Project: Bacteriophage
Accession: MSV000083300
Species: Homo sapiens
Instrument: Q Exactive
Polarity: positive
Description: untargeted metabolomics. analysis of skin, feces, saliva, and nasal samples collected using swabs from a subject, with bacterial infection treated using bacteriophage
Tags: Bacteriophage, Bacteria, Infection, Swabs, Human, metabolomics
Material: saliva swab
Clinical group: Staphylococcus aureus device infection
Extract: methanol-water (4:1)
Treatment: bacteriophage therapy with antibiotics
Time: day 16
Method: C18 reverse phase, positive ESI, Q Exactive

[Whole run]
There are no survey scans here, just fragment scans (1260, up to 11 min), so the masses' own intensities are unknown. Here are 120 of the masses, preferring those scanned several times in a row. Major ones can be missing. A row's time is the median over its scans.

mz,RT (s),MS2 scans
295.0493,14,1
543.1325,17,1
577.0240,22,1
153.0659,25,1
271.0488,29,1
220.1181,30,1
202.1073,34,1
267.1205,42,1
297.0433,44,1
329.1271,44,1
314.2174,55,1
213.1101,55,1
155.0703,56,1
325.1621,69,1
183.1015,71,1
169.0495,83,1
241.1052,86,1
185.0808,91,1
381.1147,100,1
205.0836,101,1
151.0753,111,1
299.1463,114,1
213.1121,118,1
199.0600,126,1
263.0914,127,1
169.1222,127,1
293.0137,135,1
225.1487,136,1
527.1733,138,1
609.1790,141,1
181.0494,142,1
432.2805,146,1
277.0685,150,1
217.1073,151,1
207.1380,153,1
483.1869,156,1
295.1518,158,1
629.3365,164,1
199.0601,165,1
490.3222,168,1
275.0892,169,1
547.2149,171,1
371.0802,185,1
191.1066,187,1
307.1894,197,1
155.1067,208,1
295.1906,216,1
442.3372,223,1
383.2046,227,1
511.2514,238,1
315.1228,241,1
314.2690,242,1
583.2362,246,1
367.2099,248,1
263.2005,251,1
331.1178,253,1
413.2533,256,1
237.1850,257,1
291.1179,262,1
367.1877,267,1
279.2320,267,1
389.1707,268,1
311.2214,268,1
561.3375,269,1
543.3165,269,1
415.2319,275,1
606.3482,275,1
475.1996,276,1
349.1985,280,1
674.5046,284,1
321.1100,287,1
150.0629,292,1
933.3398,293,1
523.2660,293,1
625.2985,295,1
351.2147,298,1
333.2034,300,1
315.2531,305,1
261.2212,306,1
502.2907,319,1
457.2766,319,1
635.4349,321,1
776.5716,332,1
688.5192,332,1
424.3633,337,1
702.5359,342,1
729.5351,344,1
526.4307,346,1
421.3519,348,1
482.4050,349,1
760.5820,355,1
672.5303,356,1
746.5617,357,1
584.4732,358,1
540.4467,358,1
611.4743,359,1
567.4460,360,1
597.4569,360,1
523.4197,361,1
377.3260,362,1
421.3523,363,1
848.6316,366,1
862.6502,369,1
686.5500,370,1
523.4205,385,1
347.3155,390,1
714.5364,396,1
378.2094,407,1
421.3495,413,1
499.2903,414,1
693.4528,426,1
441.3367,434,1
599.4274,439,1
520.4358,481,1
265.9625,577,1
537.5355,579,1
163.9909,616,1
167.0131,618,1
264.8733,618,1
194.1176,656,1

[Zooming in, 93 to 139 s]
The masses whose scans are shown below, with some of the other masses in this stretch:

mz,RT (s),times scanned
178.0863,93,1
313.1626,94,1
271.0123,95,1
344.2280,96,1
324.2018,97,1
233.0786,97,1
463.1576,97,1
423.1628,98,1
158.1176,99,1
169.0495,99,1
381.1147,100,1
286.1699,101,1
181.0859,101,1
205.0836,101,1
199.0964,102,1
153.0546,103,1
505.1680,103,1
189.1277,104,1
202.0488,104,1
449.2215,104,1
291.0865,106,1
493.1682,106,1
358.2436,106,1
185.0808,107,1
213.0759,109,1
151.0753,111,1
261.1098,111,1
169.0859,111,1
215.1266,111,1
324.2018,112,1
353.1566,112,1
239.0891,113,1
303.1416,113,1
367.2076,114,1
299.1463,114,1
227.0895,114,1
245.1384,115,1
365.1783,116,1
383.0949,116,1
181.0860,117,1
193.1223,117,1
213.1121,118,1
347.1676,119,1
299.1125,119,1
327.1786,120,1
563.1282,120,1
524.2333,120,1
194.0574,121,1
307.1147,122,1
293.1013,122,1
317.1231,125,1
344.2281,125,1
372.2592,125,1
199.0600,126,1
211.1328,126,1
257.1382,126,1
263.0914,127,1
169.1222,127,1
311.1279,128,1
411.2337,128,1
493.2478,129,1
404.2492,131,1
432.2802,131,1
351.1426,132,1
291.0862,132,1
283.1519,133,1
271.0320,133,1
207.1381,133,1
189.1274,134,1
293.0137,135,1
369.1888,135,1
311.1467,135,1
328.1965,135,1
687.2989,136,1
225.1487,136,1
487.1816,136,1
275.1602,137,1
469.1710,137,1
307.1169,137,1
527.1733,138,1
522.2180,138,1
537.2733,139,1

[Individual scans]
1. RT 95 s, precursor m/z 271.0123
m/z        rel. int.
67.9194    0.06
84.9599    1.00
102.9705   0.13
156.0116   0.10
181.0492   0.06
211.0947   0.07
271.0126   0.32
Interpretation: Likely inorganic or metal-containing ion. (p = 0.80)

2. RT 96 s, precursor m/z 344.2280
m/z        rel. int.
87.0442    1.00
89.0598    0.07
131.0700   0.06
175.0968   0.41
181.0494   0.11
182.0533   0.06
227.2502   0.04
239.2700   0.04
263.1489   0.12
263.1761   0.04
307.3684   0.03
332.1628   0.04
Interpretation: [M+NH4]+ of C14H30O8; best candidate, uncertain: heptaethylene glycol, OCCOCCOCCOCCOCCOCCOCCO. (p = 0.65).
Possible structures for C14H30O8 [M+NH4]+ (probability):
heptaethylene glycol, OCCOCCOCCOCCOCCOCCOCCO 0.65
not listed 0.35
Peak assignments:
m/z 87.0442 C4H7O2+
m/z 89.0598 C4H9O2+
m/z 131.0700 C6H11O3+
m/z 175.0968 C8H15O4+
m/z 263.1489 C12H23O6+

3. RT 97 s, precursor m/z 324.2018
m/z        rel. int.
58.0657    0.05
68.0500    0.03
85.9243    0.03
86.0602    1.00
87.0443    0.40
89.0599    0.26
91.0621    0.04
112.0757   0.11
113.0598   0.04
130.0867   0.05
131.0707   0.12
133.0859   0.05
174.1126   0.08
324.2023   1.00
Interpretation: Ion formula probably C14H30NO7+. (p = 0.70).
Peak assignments:
m/z 58.0657 C3H8N+
m/z 86.0602 C4H8NO+
m/z 87.0443 C4H7O2+
m/z 89.0599 C4H9O2+
m/z 112.0757 C6H10NO+
m/z 113.0598 C6H9O2+
m/z 130.0867 C6H12NO2+ loss of C8H18O5
m/z 131.0707 C6H11O3+ loss of C8H19NO4
m/z 133.0859 C6H13O3+ loss of C8H17NO4
m/z 174.1126 C8H16NO3+ loss of C6H14O4
m/z 324.2023 C14H30NO7+ (precursor)

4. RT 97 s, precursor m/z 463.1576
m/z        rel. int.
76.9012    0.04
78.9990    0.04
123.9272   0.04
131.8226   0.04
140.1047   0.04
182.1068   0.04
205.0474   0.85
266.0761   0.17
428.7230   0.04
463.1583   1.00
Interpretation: Ion formula probably C21H28NaO10+. (p = 0.74).
Peak assignments:
m/z 205.0474 C9H10NaO4+
m/z 266.0761 C11H15NaO6+•
m/z 463.1583 C21H28NaO10+ (precursor)

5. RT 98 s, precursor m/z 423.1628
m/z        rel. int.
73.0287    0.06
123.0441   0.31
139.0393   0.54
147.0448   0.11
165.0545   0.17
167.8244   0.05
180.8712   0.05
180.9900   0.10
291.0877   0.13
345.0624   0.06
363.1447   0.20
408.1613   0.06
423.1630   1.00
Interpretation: Small ions: 139.0393 C7H7O3+, 123.0441 C7H7O2+, 73.0287 C3H5O2+. No confident formula. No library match.

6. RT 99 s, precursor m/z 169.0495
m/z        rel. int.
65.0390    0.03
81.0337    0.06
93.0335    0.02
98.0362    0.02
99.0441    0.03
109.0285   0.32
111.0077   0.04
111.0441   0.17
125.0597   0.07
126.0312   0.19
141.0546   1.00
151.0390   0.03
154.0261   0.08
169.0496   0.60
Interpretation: The ion is C8H9O4+. (p = 1.00).
Peak assignments:
m/z 81.0337 C5H5O+ loss of C3H4O3
m/z 109.0285 C6H5O2+ loss of C2H4O2
m/z 111.0441 C6H7O2+ loss of C2H2O2
m/z 125.0597 C7H9O2+ loss of CO2
m/z 126.0312 C6H6O3+•
m/z 141.0546 C7H9O3+ loss of CO
m/z 169.0496 C8H9O4+ (precursor)

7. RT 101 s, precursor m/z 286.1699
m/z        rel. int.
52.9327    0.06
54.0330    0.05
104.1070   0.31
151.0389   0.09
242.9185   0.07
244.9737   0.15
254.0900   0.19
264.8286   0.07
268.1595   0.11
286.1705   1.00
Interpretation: Precursor loses H2O to 268.1595. Small ions: 104.1070 C5H14NO+. Commonly read as 104.1070 (choline), though other structures fit. No confident formula. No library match.

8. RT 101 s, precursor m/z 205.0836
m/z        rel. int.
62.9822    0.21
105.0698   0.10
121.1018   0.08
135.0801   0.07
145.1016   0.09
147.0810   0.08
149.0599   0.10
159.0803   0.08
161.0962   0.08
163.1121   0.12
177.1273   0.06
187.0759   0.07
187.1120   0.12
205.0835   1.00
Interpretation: The ion is C10H14NaO3+. Another ion of the same compound would help confirm this.

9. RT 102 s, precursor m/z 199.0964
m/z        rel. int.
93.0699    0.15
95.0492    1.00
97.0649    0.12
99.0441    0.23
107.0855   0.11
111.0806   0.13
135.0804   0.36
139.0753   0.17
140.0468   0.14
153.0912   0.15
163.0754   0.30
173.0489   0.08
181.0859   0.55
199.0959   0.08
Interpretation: C10H15O4+; most likely C10H14O4 as [M+H]+. No structure assigned. (p = 0.84).
Peak assignments:
m/z 93.0699 C7H9+ loss of C3H6O4
m/z 95.0492 C6H7O+ loss of C4H8O3
m/z 97.0649 C6H9O+ loss of C4H6O3
m/z 99.0441 C5H7O2+ loss of C5H8O2
m/z 107.0855 C8H11+ loss of C2H4O4
m/z 111.0806 C7H11O+ loss of C3H4O3
m/z 135.0804 C9H11O+ loss of CH2O2 + H2O
m/z 139.0753 C8H11O2+ loss of C2H4O2
m/z 140.0468 C7H8O3+•
m/z 153.0912 C9H13O2+ loss of CH2O2
m/z 163.0754 C10H11O2+ loss of 2 H2O
m/z 181.0859 C10H13O3+ loss of H2O
m/z 199.0959 C10H15O4+ (precursor)

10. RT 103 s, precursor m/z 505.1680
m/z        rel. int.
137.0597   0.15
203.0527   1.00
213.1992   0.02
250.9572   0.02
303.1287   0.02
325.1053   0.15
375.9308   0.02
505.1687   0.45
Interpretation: Tentatively Hovetrichoside A, COc1cc(C(CO)C(OC2OC(CO)C(O)C(O)C2O)c2ccc(O)c(OC)c2)ccc1O or a related isomer (C23H30O11, [M+Na]+). (p = 0.60). Class: Stilbenes.
Peak assignments:
m/z 137.0597 C8H9O2+
m/z 203.0527 C6H12NaO6+
m/z 325.1053 C17H18NaO5+ loss of C6H12O6
m/z 505.1687 C23H30NaO11+ (precursor)

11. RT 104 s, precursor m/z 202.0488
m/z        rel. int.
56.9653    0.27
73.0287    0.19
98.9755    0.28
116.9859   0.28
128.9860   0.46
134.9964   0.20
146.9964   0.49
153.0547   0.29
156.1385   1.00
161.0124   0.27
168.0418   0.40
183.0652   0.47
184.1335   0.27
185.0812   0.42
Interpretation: Small ions: 153.0547 C8H9O3+, 73.0287 C3H5O2+. No confident formula. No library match.

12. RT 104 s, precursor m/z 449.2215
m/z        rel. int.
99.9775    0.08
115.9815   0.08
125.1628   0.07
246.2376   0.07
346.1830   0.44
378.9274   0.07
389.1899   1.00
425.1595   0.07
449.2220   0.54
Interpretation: Ion formula probably C22H33N4O4S+. (p = 0.66).
Possible structures (probability):
lafutidine, O=C(C[S+]([O-])Cc1ccco1)NCC=CCOc1cc(CN2CCCCC2)ccn1 as [M+NH4]+ 0.24
O=C(O)COC1CCN(CC2CC(c3ccc(C=NN4CCSCC4)cc3)NO2)CC1 as [M+H]+ 0.03
not listed 0.73
Peak assignments:
m/z 346.1830 C20H28NO2S+ loss of C2H5N3O2
m/z 389.1899 C21H29N2O3S+ loss of CH4N2O
m/z 449.2220 C22H33N4O4S+ (precursor)

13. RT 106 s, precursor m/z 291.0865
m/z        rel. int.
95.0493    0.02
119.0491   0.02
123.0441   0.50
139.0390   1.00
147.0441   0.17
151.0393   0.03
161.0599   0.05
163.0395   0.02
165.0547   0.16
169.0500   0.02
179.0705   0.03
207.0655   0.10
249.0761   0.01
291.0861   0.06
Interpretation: [M+H]+ of epicatechin (C15H14O6); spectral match. Oc1cc(O)c2c(c1)OC(c1ccc(O)c(O)c1)C(O)C2 Alternative with the same formula: 3`,4,4`,5,7-Pentahydroxyflavan (Oc1cc(O)c2c(c1)OC(c1ccc(O)c(O)c1)CC2O). Belongs to Phenylpropanoids and polyketides > Flavonoids.
Peak assignments:
m/z 95.0493 C6H7O+ loss of C9H8O5
m/z 119.0491 C8H7O+ loss of C7H8O5
m/z 123.0441 C7H7O2+ loss of C8H8O4
m/z 139.0390 C7H7O3+ loss of C8H8O3
m/z 147.0441 C9H7O2+ loss of C6H8O4
m/z 151.0393 C8H7O3+ loss of C7H8O3
m/z 161.0599 C10H9O2+ loss of C5H6O4
m/z 163.0395 C9H7O3+ loss of C6H8O3
m/z 165.0547 C9H9O3+ loss of C6H6O3
m/z 169.0500 C8H9O4+ loss of C7H6O2
m/z 179.0705 C10H11O3+ loss of C5H4O3
m/z 207.0655 C11H11O4+ loss of C4H4O2
m/z 249.0761 C13H13O5+ loss of C2H2O
m/z 291.0861 C15H15O6+ (precursor)

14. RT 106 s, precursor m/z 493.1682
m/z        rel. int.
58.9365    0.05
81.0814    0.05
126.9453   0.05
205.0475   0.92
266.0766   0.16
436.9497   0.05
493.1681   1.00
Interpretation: C22H30NaO11+; most likely C22H30O11 as [M+Na]+. No structure assigned. This scan alone may not settle the call. (p = 0.91).
Possible structures for C22H30O11 [M+Na]+ (probability):
COc1cc(C(O)C(CO)Oc2c(OC)cc(C(O)C(O)CO)cc2OC)cc(OC)c1O (in silico) 0.16
not listed 0.84
Peak assignments:
m/z 205.0475 C9H10NaO4+
m/z 266.0766 C11H15NaO6+•
m/z 493.1681 C22H30NaO11+ (precursor)

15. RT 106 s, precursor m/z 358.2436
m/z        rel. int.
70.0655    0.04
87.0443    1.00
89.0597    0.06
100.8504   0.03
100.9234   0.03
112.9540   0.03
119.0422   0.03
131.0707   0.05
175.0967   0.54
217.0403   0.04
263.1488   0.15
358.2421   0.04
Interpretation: Small ions: 131.0707 C6H11O3+, 89.0597 C4H9O2+, 87.0443 C4H7O2+. No confident formula. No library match.

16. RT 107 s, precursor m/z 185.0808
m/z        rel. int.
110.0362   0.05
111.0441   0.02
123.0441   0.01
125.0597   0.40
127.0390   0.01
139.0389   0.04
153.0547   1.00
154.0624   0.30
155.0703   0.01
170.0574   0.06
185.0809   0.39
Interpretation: [M+H]+, C9H12O4, COc1cc(O)cc(OC)c1OC, 3,4,5-Trimethoxyphenol [level 2]. Belongs to Phenols.
Peak assignments:
m/z 111.0441 C6H7O2+ loss of C3H6O2
m/z 123.0441 C7H7O2+ loss of C2H6O2
m/z 125.0597 C7H9O2+ loss of C2H4O2
m/z 127.0390 C6H7O3+ loss of C3H6O
m/z 139.0389 C7H7O3+ loss of C2H6O
m/z 153.0547 C8H9O3+ loss of CH4O
m/z 154.0624 C8H10O3+•
m/z 155.0703 C8H11O3+ loss of CH2O
m/z 185.0809 C9H13O4+ (precursor)

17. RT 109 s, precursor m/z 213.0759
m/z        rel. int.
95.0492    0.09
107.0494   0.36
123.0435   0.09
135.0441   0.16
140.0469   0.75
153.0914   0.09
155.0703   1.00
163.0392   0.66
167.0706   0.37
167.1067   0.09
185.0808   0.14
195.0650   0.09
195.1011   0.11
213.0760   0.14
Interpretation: [M+H]+ of C10H12O5, probably Danielone, COc1cc(C(=O)CO)cc(OC)c1O. (p = 0.73). Class: Organooxygen compounds.
Possible structures for C10H12O5 [M+H]+ (probability):
Danielone, COc1cc(C(=O)CO)cc(OC)c1O 0.73
not listed 0.27
Peak assignments:
m/z 95.0492 C6H7O+ loss of C4H6O4
m/z 107.0494 C7H7O+ loss of C3H6O4
m/z 123.0435 C7H7O2+ loss of C3H6O3
m/z 135.0441 C8H7O2+ methylenedioxybenzyl or methoxybenzoyl
m/z 140.0469 C7H8O3+•
m/z 155.0703 C8H11O3+ (piece *c1cc(OC)c(O)c(OC)c1)
m/z 163.0392 C9H7O3+
m/z 167.0706 C9H11O3+ loss of CH2O2
m/z 185.0808 C9H13O4+ loss of CO
m/z 195.0650 C10H11O4+ loss of H2O
m/z 213.0760 C10H13O5+ (precursor)

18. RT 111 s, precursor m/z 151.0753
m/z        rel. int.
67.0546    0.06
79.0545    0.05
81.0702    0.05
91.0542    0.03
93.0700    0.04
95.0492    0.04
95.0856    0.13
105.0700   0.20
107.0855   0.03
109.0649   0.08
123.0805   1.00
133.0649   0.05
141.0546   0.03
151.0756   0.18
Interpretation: The ion is C9H11O2+. (p = 1.00).
Peak assignments:
m/z 67.0546 C5H7+ loss of C4H4O2
m/z 79.0545 C6H7+ loss of C3H4O2
m/z 81.0702 C6H9+ loss of C3H2O2
m/z 95.0492 C6H7O+ loss of C3H4O
m/z 95.0856 C7H11+ loss of C2O2
m/z 105.0700 C8H9+ loss of CH2O2
m/z 109.0649 C7H9O+ loss of C2H2O
m/z 123.0805 C8H11O+ loss of CO
m/z 133.0649 C9H9O+ loss of H2O
m/z 151.0756 C9H11O2+ (precursor)

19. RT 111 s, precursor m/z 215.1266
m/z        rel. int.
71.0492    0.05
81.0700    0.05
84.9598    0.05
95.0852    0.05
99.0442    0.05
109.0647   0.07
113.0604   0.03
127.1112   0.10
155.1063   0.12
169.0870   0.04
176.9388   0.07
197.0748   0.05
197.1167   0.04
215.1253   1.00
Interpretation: Likely inorganic or metal-containing ion. This scan alone may not settle the call. (p = 0.78)

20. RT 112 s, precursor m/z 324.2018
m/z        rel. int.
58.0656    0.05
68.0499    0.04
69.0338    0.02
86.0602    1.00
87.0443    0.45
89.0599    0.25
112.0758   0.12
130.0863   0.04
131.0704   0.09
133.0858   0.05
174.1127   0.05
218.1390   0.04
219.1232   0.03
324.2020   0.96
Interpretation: Ion formula probably C14H30NO7+. (p = 0.70).
Possible structures for C14H29NO7 [M+H]+ (probability):
CC(=O)NCCOCCOCCOCCOCCOCCO 0.21
NCCCC(=O)OCCOCCOCCOCCOCCO (in silico) 0.07
CC(=O)OCCOCCOCCOCCOCCOCCN 0.04
not listed 0.68
Peak assignments:
m/z 58.0656 C3H8N+
m/z 86.0602 C4H8NO+
m/z 87.0443 C4H7O2+
m/z 89.0599 C4H9O2+
m/z 112.0758 C6H10NO+
m/z 130.0863 C6H12NO2+ loss of C8H18O5
m/z 131.0704 C6H11O3+ loss of C8H19NO4
m/z 133.0858 C6H13O3+ loss of C8H17NO4
m/z 174.1127 C8H16NO3+ loss of C6H14O4
m/z 218.1390 C10H20NO4+ loss of C4H10O3
m/z 324.2020 C14H30NO7+ (precursor)

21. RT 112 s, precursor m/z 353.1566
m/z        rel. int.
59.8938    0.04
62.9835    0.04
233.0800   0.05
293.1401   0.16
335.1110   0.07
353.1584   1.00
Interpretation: Ion formula probably C16H26NaO7+. This scan alone may not settle the call.

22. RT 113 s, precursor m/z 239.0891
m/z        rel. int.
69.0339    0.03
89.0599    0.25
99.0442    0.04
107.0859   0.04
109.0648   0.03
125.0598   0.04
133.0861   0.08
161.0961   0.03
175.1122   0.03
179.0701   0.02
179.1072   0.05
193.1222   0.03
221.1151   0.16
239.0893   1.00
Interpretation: C10H16NaO5+; most likely C10H16O5 as [M+Na]+. No structure assigned. (p = 0.87).
Peak assignments:
m/z 69.0339 C4H5O+ loss of C6H11NaO4
m/z 89.0599 C4H9O2+ loss of C6H7NaO3
m/z 99.0442 C5H7O2+ loss of C5H9NaO3
m/z 107.0859 C8H11+ loss of C2H5NaO5
m/z 109.0648 C7H9O+ loss of C3H7NaO4
m/z 125.0598 C7H9O2+ loss of C3H7NaO3
m/z 133.0861 C6H13O3+ loss of C4H3NaO2
m/z 179.0701 C10H11O3+
m/z 239.0893 C10H16NaO5+ (precursor)

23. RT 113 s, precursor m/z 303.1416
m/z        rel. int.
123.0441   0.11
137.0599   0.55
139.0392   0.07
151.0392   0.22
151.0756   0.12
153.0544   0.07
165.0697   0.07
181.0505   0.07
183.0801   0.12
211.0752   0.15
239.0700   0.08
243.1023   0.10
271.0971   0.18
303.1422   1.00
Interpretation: Small ions: 151.0756 C9H11O2+, 137.0599 C8H9O2+, 123.0441 C7H7O2+. No confident formula. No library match.

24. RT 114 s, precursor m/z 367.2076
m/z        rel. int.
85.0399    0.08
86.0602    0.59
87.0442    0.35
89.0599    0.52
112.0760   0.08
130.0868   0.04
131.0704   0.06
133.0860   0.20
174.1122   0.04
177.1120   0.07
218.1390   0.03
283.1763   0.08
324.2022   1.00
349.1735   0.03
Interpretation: Precursor loses HNCO to 324.2022. Small ions: 133.0860 C6H13O3+, 131.0704 C6H11O3+, 112.0760 C6H10NO+, 89.0599 C4H9O2+, 87.0442 C4H7O2+, 86.0602 C4H8NO+, 85.0399 C3H5N2O+. Commonly read as 133.0860 (polyethylene glycol unit), 89.0599 (polyethylene glycol unit), though other structures fit. Ranked ion formulas (unconfirmed): C15H31N2O8+, score 0.48. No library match.

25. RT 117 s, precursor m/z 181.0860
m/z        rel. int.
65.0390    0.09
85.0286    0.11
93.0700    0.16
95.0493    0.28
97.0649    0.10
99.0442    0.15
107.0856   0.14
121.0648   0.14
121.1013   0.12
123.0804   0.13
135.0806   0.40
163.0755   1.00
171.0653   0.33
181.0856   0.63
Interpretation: Comes out with scan 22, and together they fit one molecule, C10H16O5, as [M+Na]+ there and [M+H-2H2O]+ here. So this ion is probably C10H13O3+.
Peak assignments:
m/z 65.0390 C5H5+ loss of C5H8O3
m/z 85.0286 C4H5O2+ loss of C6H8O
m/z 93.0700 C7H9+ loss of C3H4O3
m/z 95.0493 C6H7O+ loss of C4H6O2
m/z 97.0649 C6H9O+ loss of C4H4O2
m/z 99.0442 C5H7O2+ loss of C5H6O
m/z 107.0856 C8H11+ loss of C2H2O3
m/z 121.0648 C8H9O+ loss of C2H4O2
m/z 123.0804 C8H11O+ loss of C2H2O2
m/z 135.0806 C9H11O+ loss of CH2O2
m/z 163.0755 C10H11O2+ loss of H2O
m/z 181.0856 C10H13O3+ (precursor)

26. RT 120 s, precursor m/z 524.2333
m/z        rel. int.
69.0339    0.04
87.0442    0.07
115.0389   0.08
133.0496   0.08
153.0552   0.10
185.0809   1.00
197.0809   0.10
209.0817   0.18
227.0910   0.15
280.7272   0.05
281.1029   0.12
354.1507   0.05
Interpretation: C22H38NO13+; most likely C22H34O13 as [M+NH4]+. No structure assigned. (p = 0.98).
Peak assignments:
m/z 87.0442 C4H7O2+
m/z 115.0389 C5H7O3+
m/z 133.0496 C5H9O4+
m/z 153.0552 C8H9O3+
m/z 185.0809 C9H13O4+
m/z 197.0809 C10H13O4+
m/z 209.0817 C11H13O4+
m/z 227.0910 C11H15O5+
m/z 281.1029 C14H17O6+

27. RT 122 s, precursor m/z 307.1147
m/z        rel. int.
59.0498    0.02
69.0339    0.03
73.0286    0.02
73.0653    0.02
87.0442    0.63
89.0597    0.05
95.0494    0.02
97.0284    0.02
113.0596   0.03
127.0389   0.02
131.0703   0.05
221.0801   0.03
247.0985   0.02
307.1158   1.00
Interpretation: C14H20NaO6+; most likely C14H20O6 as [M+Na]+. No structure assigned. (p = 0.93).
Peak assignments:
m/z 69.0339 C4H5O+
m/z 87.0442 C4H7O2+
m/z 89.0597 C4H9O2+
m/z 113.0596 C6H9O2+ loss of C8H11NaO4
m/z 131.0703 C6H11O3+ loss of C8H9NaO3
m/z 221.0801 C12H13O4+
m/z 307.1158 C14H20NaO6+ (precursor)

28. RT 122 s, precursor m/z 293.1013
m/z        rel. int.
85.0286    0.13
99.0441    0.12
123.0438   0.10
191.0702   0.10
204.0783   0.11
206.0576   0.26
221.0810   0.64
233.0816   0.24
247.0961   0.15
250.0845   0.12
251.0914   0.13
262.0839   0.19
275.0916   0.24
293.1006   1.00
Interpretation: Best formula C15H16O6 as [M+H]+; not identified further.
Peak assignments:
m/z 85.0286 C4H5O2+
m/z 99.0441 C5H7O2+ loss of C10H10O4
m/z 123.0438 C7H7O2+ loss of C8H10O4
m/z 191.0702 C11H11O3+ loss of C4H6O3
m/z 204.0783 C12H12O3+•
m/z 206.0576 C11H10O4+•
m/z 221.0810 C12H13O4+ loss of C3H4O2
m/z 233.0816 C13H13O4+ loss of C2H4O2
m/z 247.0961 C14H15O4+ loss of CH2O2
m/z 250.0845 C13H14O5+•
m/z 251.0914 C13H15O5+ loss of C2H2O
m/z 262.0839 C14H14O5+•
m/z 275.0916 C15H15O5+ loss of H2O
m/z 293.1006 C15H17O6+ (precursor)

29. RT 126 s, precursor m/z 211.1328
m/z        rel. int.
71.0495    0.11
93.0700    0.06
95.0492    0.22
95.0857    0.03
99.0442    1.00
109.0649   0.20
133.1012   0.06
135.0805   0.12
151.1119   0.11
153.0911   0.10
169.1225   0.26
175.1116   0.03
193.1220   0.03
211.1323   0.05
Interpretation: The ion is C12H19O3+. (p = 1.00).
Peak assignments:
m/z 71.0495 C4H7O+ loss of C8H12O2
m/z 93.0700 C7H9+ loss of C5H10O3
m/z 95.0492 C6H7O+ loss of C6H12O2
m/z 99.0442 C5H7O2+ loss of C7H12O
m/z 109.0649 C7H9O+ loss of C5H10O2
m/z 133.1012 C10H13+ loss of C2H6O3
m/z 135.0805 C9H11O+ loss of C3H8O2
m/z 151.1119 C10H15O+ loss of C2H4O2
m/z 153.0911 C9H13O2+ loss of C3H6O
m/z 169.1225 C10H17O2+ loss of C2H2O
m/z 211.1323 C12H19O3+ (precursor)

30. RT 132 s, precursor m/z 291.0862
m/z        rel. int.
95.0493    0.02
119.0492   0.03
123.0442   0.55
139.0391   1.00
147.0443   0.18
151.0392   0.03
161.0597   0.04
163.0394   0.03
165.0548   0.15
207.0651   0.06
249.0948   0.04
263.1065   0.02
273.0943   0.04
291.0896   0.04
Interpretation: [M+H]+ of epicatechin (C15H14O6); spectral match. Oc1cc(O)c2c(c1)OC(c1ccc(O)c(O)c1)C(O)C2 The isomer 3`,4,4`,5,7-Pentahydroxyflavan (Oc1cc(O)c2c(c1)OC(c1ccc(O)c(O)c1)CC2O) fits about as well. Class: Flavonoids.
Peak assignments:
m/z 95.0493 C6H7O+ loss of C9H8O5
m/z 119.0492 C8H7O+ loss of C7H8O5
m/z 123.0442 C7H7O2+ loss of C8H8O4
m/z 139.0391 C7H7O3+ loss of C8H8O3
m/z 147.0443 C9H7O2+ loss of C6H8O4
m/z 151.0392 C8H7O3+ loss of C7H8O3
m/z 161.0597 C10H9O2+ loss of C5H6O4
m/z 163.0394 C9H7O3+ loss of C6H8O3
m/z 165.0548 C9H9O3+ loss of C6H6O3
m/z 207.0651 C11H11O4+ loss of C4H4O2
m/z 291.0896 C15H15O6+ (precursor)

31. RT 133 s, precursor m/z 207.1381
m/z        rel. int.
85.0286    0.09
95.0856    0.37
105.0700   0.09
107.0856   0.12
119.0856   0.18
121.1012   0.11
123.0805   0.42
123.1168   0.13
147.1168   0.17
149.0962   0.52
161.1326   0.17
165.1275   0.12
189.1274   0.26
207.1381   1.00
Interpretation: The ion is C13H19O2+. (p = 1.00).
Peak assignments:
m/z 85.0286 C4H5O2+ loss of C9H14
m/z 95.0856 C7H11+ loss of C6H8O2
m/z 105.0700 C8H9+ loss of C5H10O2
m/z 107.0856 C8H11+ loss of C5H8O2
m/z 119.0856 C9H11+ loss of C4H8O2
m/z 121.1012 C9H13+ loss of C4H6O2
m/z 123.0805 C8H11O+ loss of C5H8O
m/z 123.1168 C9H15+ loss of C4H4O2
m/z 147.1168 C11H15+ loss of C2H4O2
m/z 149.0962 C10H13O+ loss of C3H6O
m/z 161.1326 C12H17+ loss of CH2O2
m/z 165.1275 C11H17O+ loss of C2H2O
m/z 189.1274 C13H17O+ loss of H2O
m/z 207.1381 C13H19O2+ (precursor)

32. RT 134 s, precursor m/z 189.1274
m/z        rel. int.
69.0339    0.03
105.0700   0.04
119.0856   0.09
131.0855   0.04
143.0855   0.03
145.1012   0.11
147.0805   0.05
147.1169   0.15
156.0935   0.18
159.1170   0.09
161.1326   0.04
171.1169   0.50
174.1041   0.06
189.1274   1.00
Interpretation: The ion is C13H17O+. (p = 1.00).
Peak assignments:
m/z 69.0339 C4H5O+ loss of C9H12
m/z 105.0700 C8H9+ loss of C5H8O
m/z 119.0856 C9H11+ loss of C4H6O
m/z 131.0855 C10H11+ loss of C3H6O
m/z 143.0855 C11H11+ loss of C2H6O
m/z 145.1012 C11H13+ loss of C2H4O
m/z 147.0805 C10H11O+ loss of C3H6
m/z 147.1169 C11H15+ loss of C2H2O
m/z 156.0935 C12H12+•
m/z 159.1170 C12H15+ loss of CH2O
m/z 161.1326 C12H17+ loss of CO
m/z 171.1169 C13H15+ loss of H2O
m/z 174.1041 C12H14O+•
m/z 189.1274 C13H17O+ (precursor)

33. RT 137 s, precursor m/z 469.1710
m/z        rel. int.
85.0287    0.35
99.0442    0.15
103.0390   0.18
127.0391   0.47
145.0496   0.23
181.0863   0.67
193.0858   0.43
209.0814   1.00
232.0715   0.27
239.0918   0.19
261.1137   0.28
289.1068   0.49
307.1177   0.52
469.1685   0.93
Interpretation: The ion is C22H29O11+. Another ion of the same compound would help confirm this. (p = 0.91).
Peak assignments:
m/z 85.0287 C4H5O2+
m/z 99.0442 C5H7O2+
m/z 103.0390 C4H7O3+
m/z 127.0391 C6H7O3+
m/z 145.0496 C6H9O4+
m/z 181.0863 C10H13O3+
m/z 193.0858 C11H13O3+
m/z 209.0814 C11H13O4+
m/z 239.0918 C12H15O5+
m/z 289.1068 C16H17O5+ loss of C6H12O6
m/z 307.1177 C16H19O6+ loss of C6H10O5
m/z 469.1685 C22H29O11+ (precursor)

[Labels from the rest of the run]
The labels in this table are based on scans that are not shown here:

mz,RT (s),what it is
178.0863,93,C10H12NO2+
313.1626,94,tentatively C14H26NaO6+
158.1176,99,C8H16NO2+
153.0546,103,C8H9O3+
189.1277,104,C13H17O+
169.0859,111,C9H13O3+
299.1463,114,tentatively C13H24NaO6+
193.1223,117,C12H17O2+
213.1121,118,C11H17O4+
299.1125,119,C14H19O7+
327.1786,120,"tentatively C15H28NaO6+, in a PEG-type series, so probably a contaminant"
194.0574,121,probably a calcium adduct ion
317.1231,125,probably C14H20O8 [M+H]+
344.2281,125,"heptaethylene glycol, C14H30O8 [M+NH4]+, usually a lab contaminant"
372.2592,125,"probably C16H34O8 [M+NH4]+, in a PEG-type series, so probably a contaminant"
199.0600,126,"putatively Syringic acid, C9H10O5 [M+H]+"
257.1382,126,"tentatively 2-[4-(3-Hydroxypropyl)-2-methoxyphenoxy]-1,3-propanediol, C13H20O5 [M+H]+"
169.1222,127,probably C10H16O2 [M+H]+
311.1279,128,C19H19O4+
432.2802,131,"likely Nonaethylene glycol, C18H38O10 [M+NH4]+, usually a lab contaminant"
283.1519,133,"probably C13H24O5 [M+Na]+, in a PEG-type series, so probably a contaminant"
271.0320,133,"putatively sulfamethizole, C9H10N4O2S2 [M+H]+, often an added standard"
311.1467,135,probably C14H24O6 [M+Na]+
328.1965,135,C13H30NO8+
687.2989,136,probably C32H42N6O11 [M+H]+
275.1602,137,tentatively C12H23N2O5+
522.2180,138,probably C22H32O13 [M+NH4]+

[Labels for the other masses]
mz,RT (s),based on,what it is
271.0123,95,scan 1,probably an inorganic or metal-containing ion
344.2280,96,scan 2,"tentatively heptaethylene glycol, C14H30O8 [M+NH4]+, usually a lab contaminant"
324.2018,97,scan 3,tentatively C14H30NO7+
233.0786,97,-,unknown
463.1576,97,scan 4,tentatively C21H28NaO10+
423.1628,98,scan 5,unknown
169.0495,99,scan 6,C8H9O4+
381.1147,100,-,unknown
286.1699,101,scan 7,unknown
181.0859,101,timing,probably [M+H-H2O]+ of the molecule that gives 199.0964 (C10H14O4)
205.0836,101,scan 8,probably C10H14NaO3+
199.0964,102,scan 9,probably C10H14O4 [M+H]+
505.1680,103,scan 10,"tentatively Hovetrichoside A or an isomer, C23H30O11 [M+Na]+"
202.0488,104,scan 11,unknown
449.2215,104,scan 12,tentatively C22H33N4O4S+
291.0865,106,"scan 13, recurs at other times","putatively epicatechin or an isomer, C15H14O6 [M+H]+ (perhaps background, or a peak's tail)"
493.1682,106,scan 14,probably C22H30O11 [M+Na]+
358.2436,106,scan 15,unknown
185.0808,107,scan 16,"putatively 3,4,5-Trimethoxyphenol, C9H12O4 [M+H]+"
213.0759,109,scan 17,"likely Danielone, C10H12O5 [M+H]+"
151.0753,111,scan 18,"C9H11O2+, in a PEG-type series, so probably a contaminant"
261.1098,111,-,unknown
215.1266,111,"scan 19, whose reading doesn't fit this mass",unknown
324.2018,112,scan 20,tentatively C14H30NO7+
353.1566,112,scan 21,tentatively C16H26NaO7+
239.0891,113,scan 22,probably C10H16O5 [M+Na]+
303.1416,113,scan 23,unknown
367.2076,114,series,"likely an ethoxylated polymer, in a series with steps of C2H4O"
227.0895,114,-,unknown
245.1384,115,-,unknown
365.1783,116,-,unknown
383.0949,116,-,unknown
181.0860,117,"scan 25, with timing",probably [M+H-2H2O]+ of the molecule that gives 239.0891 (C10H16O5)
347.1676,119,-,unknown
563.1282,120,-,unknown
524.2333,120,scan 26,probably C22H34O13 [M+NH4]+
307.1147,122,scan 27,probably C14H20O6 [M+Na]+
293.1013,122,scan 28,probably C15H16O6 [M+H]+
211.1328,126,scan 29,C12H19O3+
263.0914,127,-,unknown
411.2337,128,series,"likely an ethoxylated polymer, in a series with steps of C2H4O"
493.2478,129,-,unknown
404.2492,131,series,"likely an ethoxylated polymer, in a series with steps of C2H4O"
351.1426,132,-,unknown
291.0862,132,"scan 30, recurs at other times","putatively epicatechin or an isomer, C15H14O6 [M+H]+ (perhaps background, or a peak's tail)"
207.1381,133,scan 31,C13H19O2+
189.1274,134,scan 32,C13H17O+
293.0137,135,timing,"probably [M+Na]+ of the molecule that gives 271.0320 (putatively sulfamethizole), often an added standard"
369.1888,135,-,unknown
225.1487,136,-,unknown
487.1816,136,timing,probably [M+H-H2O]+ of the molecule that gives 522.2180 (C22H32O13)
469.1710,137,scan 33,probably C22H29O11+
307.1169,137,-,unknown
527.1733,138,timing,probably [M+Na]+ of the molecule that gives 522.2180 (C22H32O13)
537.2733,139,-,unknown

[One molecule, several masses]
- At 102 s, 2 masses probably come from one molecule, C10H14O4: 199.0964 [M+H]+ and 181.0859 [M+H-H2O]+.
- At 113 s, 2 masses probably come from one molecule, C10H16O5: 239.0891 [M+Na]+ and 181.0860 [M+H-2H2O]+.
- At 133 s, 2 masses probably come from one molecule, putatively sulfamethizole (C9H10N4O2S2), often an added standard: 271.0320 [M+H]+ and 293.0137 [M+Na]+.
- At 138 s, 3 masses probably come from one molecule, C22H32O13: 522.2180 [M+NH4]+, 527.1733 [M+Na]+ and 487.1816 [M+H-H2O]+.